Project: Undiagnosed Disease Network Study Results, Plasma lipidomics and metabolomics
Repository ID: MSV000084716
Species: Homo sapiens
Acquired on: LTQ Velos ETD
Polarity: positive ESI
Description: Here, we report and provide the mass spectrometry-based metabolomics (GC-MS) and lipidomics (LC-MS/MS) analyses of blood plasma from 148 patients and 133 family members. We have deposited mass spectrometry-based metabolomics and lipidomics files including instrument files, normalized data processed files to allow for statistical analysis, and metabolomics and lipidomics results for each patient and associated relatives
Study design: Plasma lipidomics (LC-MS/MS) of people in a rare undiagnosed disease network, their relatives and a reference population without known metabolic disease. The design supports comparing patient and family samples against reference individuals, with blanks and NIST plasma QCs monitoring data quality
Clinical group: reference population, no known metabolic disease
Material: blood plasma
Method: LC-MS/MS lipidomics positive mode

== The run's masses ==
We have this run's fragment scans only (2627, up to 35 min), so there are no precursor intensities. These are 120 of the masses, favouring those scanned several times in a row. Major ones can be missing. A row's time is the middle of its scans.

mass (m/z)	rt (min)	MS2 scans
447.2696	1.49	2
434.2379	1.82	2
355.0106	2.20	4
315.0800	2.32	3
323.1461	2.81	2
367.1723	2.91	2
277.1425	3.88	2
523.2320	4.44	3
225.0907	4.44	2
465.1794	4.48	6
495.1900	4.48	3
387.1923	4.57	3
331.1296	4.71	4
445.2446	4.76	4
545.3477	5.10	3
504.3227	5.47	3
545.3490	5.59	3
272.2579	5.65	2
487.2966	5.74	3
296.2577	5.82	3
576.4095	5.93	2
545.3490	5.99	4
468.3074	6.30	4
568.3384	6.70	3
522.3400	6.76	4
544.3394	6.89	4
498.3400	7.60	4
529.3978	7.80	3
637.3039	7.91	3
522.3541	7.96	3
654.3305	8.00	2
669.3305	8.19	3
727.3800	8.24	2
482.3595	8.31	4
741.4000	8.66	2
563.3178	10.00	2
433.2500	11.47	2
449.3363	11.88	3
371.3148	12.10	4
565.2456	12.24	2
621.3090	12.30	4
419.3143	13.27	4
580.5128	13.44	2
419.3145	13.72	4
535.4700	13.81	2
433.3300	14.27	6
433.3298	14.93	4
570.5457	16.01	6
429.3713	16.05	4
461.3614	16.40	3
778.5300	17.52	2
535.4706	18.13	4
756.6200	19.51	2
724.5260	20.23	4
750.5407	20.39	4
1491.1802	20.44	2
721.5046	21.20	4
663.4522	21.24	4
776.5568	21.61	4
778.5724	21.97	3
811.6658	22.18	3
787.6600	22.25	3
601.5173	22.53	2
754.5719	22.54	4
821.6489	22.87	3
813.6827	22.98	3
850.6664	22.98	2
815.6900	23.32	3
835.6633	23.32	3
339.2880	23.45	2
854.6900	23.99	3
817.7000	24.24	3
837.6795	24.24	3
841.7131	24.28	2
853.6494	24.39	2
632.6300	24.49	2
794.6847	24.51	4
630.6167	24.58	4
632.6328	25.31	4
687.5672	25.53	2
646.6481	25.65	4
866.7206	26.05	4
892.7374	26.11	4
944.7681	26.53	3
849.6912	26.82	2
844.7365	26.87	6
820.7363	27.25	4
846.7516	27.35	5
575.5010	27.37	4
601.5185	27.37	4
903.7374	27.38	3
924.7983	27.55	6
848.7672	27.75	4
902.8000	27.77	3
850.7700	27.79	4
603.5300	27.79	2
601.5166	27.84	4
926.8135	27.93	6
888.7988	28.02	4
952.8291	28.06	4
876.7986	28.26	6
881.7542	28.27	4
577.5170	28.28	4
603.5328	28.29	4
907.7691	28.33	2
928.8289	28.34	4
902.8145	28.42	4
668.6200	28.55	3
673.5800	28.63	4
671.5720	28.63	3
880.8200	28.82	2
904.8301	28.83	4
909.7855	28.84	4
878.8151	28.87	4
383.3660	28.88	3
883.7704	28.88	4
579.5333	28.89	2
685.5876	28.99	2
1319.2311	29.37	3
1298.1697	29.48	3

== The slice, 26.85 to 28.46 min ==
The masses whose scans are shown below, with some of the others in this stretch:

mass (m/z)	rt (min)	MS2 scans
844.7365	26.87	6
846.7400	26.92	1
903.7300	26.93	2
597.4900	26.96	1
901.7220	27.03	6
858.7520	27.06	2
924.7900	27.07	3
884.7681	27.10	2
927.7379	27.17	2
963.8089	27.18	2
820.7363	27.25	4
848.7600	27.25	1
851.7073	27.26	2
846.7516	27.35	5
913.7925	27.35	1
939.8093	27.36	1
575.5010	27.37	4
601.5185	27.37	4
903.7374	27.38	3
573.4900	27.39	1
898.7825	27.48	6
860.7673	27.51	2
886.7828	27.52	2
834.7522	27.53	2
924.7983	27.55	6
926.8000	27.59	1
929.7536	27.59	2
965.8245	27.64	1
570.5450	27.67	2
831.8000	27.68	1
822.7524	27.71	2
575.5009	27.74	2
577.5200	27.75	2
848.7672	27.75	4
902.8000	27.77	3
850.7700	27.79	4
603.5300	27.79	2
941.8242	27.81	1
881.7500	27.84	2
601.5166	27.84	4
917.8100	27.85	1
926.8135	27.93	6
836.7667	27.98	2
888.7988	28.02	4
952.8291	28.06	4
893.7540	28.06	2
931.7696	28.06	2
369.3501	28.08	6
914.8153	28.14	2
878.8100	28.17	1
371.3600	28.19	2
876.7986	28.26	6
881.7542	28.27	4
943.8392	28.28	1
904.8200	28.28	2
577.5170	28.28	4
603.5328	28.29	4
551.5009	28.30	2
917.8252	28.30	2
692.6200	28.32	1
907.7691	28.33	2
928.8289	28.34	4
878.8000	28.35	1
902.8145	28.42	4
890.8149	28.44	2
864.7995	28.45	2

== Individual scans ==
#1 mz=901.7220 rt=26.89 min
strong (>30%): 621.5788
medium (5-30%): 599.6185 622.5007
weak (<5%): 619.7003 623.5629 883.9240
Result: Ion formula probably C57H98NaO6+.

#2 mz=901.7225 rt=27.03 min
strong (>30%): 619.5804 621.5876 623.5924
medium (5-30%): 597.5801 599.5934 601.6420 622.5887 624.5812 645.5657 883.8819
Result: The ion is C57H98NaO6+. This scan alone may not settle the call.

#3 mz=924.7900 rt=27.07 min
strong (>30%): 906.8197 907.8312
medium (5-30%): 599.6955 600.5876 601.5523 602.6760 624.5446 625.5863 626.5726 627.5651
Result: The ion is C59H104NO6+. The selected precursor is its M+2 isotope peak.

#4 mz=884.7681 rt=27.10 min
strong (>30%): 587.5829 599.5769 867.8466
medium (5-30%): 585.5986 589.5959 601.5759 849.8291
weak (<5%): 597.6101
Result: Ion formula probably C56H102NO6+. Some main peaks are unassigned, so the spectrum may be mixed.

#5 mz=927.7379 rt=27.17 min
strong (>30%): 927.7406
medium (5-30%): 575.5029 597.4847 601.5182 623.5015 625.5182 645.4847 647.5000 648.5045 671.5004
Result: Ion formula probably C59H100NaO6+.
Peaks: 575.5029: C37H67O4+; 671.5004: C43H68NaO4+; 927.7406: C59H100NaO6+ (precursor)

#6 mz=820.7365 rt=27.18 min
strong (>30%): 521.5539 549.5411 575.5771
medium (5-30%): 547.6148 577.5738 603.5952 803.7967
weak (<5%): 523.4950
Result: The ion is C51H98NO6+. Estimated probability 0.94. Class: Glycerolipids. This scan alone may not settle the call.
Peaks: 547.6148: C39H79+; 575.5771: C39H75O2+

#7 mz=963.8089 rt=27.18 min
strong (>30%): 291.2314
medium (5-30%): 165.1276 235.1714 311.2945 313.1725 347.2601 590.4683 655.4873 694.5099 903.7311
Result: Ion formula probably C61H107N2O6+. This ion alone may not settle the call. Estimated probability 0.77.
Peaks: 165.1276: C11H17O+; 291.2314: C19H31O2+; 311.2945: C20H39O2+; 347.2601: C25H33N+•; 903.7311: C58H97NO6+•

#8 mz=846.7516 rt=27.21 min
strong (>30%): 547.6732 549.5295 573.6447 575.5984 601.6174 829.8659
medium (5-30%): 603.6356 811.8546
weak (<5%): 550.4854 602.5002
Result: The ion is C53H100NO6+. This scan alone may not settle the call.

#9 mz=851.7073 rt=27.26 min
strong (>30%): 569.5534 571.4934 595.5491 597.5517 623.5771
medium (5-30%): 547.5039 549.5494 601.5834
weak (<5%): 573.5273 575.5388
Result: Ion C53H96NaO6+, likely [M+Na]+ of C53H96O6; structure open. Estimated probability 0.87. Class: Glycerolipids. This scan alone may not settle the call.
Peaks: 547.5039: C34H68NaO3+; 571.4934: C34H67O6+; 623.5771: C43H75O2+

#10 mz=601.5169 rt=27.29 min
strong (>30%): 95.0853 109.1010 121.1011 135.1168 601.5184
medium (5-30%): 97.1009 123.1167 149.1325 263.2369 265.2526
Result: Ion formula probably C39H69O4+. Estimated probability 0.85.
Peaks: 95.0853: C7H11+; 97.1009: C7H13+; 109.1010: C8H13+; 121.1011: C9H13+; 123.1167: C9H15+; 135.1168: C10H15+; 149.1325: C11H17+; 263.2369: C18H31O+; 265.2526: C18H33O+; 601.5184: C39H69O4+ (precursor)

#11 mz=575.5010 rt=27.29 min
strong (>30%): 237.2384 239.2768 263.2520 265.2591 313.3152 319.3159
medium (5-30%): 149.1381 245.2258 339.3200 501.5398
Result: Ion formula probably C37H67O4+. This scan alone may not settle the call.

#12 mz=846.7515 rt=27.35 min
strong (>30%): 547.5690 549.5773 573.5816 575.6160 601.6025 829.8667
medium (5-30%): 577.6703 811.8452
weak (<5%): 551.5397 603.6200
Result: Ion formula probably C53H100NO6+. This scan alone may not settle the call.

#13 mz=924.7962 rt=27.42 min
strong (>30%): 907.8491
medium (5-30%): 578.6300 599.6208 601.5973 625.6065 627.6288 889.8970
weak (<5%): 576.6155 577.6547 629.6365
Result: The ion is C59H106NO6+. This scan alone may not settle the call. Some main peaks are unassigned, so the spectrum may be mixed.

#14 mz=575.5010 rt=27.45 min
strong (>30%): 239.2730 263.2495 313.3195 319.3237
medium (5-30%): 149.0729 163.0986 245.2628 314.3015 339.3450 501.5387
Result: The ion is C37H67O4+. This scan alone may not settle the call.

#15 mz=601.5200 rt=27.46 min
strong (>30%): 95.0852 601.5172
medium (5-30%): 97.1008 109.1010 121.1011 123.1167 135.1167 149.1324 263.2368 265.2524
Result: Ion C39H69O4+, likely [M+H-H2O]+ of C39H70O5; structure open. Estimated probability 0.85.
Peaks: 95.0852: C7H11+; 97.1008: C7H13+; 109.1010: C8H13+; 121.1011: C9H13+; 123.1167: C9H15+; 135.1167: C10H15+; 149.1324: C11H17+; 263.2368: C18H31O+; 265.2524: C18H33O+; 601.5172: C39H69O4+ (precursor)

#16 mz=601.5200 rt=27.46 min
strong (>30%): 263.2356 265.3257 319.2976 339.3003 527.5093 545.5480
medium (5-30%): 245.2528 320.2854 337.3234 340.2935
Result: Ion formula probably C39H69O4+. This scan alone may not settle the call.

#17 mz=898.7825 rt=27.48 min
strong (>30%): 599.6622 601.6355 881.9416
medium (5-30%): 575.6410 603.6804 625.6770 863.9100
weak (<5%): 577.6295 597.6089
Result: Ion formula probably C57H104NO6+.

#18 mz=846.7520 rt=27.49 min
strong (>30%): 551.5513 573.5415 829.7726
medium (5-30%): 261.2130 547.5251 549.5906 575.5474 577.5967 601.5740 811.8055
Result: The ion is C53H100NO6+. This scan alone may not settle the call.

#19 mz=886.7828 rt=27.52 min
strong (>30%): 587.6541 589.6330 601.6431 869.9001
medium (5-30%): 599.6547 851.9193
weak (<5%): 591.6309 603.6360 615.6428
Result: The ion is C56H104NO6+. This scan alone may not settle the call. Some main peaks are unassigned, so the spectrum may be mixed.

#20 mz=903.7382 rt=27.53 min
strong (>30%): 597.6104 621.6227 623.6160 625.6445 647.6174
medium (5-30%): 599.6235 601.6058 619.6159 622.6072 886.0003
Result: Ion formula probably C57H100NaO6+. This scan alone may not settle the call.

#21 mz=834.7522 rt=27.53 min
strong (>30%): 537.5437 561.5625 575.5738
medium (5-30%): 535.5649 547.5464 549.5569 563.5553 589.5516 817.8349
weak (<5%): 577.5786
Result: The ion is C52H100NO6+. This scan alone may not settle the call.

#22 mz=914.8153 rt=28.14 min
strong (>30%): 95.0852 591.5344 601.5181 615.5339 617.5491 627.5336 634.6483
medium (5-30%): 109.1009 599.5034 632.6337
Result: The ion is C58H108NO6+. Estimated probability 1.00. Class: Glycerolipids.
Peaks: 95.0852: C7H11+; 109.1009: C8H13+; 591.5344: C38H71O4+; 599.5034: C39H67O4+; 601.5181: C39H69O4+; 615.5339: C40H71O4+; 617.5491: C40H73O4+; 627.5336: C41H71O4+; 632.6337: C42H82NO2+; 634.6483: C42H84NO2+

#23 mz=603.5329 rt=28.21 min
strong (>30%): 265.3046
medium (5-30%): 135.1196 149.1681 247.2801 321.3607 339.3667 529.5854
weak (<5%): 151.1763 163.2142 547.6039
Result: The ion is C39H71O4+. This scan alone may not settle the call. Some main peaks are unassigned, so the spectrum may be mixed.

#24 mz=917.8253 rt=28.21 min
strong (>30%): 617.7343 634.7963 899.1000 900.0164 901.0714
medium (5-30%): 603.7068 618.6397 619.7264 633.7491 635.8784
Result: Ion formula probably C57H109N2O6+. This ion alone may not settle the call.

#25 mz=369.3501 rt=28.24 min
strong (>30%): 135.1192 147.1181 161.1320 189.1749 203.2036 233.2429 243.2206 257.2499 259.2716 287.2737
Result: Ion formula probably C27H45+. This scan alone may not settle the call. Some main peaks are unassigned, so the spectrum may be mixed.

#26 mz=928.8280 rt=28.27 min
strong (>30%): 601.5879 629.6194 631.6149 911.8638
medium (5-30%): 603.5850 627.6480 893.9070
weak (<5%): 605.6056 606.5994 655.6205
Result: Ion formula probably C59H110NO6+.
Peaks: 601.5879: C41H77O2+; 629.6194: C43H81O2+; 655.6205: C41H83O5+

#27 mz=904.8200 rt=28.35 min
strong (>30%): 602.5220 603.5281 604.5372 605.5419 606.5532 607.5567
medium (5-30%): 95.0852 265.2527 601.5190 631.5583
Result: The ion is C57H108NO6+. The selected precursor is its M+2 isotope peak.

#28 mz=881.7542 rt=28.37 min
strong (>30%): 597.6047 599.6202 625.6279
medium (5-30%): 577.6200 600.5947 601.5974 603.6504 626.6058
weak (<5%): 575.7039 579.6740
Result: The ion is C55H102NaO6+. This scan alone may not settle the call.

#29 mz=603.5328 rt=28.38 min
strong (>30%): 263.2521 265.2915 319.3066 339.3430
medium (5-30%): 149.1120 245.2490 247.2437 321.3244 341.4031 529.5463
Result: Ion formula probably C39H71O4+.

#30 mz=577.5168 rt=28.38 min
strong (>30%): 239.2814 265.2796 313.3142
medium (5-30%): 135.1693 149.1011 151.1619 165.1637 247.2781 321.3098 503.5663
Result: The ion is C37H69O4+. This scan alone may not settle the call.

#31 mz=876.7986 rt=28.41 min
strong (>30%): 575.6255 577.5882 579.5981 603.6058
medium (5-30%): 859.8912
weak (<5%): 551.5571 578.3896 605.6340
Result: Ion formula probably C55H106NO6+.
Peaks: 577.5882: C39H77O2+; 603.6058: C41H79O2+

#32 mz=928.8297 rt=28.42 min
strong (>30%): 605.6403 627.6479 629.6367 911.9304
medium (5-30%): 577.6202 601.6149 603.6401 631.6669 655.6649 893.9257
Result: Ion formula probably C59H110NO6+.

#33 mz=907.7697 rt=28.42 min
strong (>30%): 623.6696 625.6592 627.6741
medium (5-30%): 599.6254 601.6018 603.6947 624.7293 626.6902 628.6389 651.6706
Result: Ion formula probably C57H104NaO6+.
Peaks: 623.6696: C42H87O2+

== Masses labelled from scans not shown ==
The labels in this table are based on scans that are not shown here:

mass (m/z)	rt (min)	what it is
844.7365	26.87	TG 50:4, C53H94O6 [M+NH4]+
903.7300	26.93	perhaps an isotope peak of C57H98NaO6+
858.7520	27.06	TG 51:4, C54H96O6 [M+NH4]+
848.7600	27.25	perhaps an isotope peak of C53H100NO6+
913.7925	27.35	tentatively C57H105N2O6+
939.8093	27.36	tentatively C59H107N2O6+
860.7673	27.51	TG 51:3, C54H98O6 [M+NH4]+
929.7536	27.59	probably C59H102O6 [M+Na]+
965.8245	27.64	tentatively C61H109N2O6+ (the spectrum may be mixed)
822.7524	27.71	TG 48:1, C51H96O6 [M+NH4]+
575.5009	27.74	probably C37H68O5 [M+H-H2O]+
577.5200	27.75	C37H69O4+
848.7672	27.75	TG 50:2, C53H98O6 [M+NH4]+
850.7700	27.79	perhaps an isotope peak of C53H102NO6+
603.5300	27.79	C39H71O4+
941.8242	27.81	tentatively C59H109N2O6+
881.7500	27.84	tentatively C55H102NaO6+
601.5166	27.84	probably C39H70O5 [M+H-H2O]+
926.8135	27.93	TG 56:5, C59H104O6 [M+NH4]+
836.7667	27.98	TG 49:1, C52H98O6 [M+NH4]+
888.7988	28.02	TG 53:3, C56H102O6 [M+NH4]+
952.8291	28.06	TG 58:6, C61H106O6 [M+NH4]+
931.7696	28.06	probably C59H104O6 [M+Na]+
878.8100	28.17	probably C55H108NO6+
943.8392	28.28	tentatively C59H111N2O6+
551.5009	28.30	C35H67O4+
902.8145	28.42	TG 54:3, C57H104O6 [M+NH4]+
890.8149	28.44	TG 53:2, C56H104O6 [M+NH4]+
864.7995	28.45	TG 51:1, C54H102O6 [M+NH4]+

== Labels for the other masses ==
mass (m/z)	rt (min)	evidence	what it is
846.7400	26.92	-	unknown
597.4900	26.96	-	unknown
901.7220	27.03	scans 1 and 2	tentatively C57H98NaO6+
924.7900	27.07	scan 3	perhaps an isotope peak of C59H104NO6+
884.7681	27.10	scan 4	tentatively C56H102NO6+ (the spectrum may be mixed)
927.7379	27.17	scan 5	tentatively C59H100NaO6+
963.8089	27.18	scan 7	tentatively C61H107N2O6+
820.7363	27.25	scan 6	probably C51H98NO6+
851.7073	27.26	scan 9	probably C53H96O6 [M+Na]+
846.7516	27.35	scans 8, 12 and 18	probably C53H100NO6+
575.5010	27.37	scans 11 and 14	tentatively C37H67O4+
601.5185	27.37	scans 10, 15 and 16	probably C39H70O5 [M+H-H2O]+
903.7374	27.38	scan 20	tentatively C57H100NaO6+
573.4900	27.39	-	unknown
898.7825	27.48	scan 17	tentatively C57H104NO6+
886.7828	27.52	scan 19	probably C56H104NO6+ (the spectrum may be mixed)
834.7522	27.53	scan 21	probably C52H100NO6+
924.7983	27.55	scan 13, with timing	probably [M+NH4]+ of the molecule that gives 929.7536 (C59H102O6)
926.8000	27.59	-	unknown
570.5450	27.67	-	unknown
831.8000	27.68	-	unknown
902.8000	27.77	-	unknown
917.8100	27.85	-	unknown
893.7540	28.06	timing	probably [M+Na]+ of the molecule that gives 888.7988 (TG 53:3)
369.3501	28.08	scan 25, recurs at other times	tentatively C27H45+ (the spectrum may be mixed) (perhaps background, or a peak's tail)
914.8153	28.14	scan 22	C58H108NO6+
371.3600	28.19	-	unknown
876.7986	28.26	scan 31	tentatively C55H106NO6+
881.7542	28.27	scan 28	probably C55H102NaO6+
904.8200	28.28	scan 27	perhaps an isotope peak of C57H108NO6+
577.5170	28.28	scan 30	probably C37H69O4+
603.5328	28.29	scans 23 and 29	probably C39H71O4+ (the spectrum may be mixed)
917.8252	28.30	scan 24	tentatively C57H109N2O6+
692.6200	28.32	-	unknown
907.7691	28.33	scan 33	tentatively C57H104NaO6+
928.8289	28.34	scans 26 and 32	tentatively C59H110NO6+
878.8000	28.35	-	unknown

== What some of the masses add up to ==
- At 27.59 min, 2 masses probably come from one molecule, C59H102O6: 929.7536 [M+Na]+ and 924.7983 [M+NH4]+.
- At 28.02 min, 2 masses probably come from one molecule, TG 53:3 (C56H102O6): 888.7988 [M+NH4]+ and 893.7540 [M+Na]+.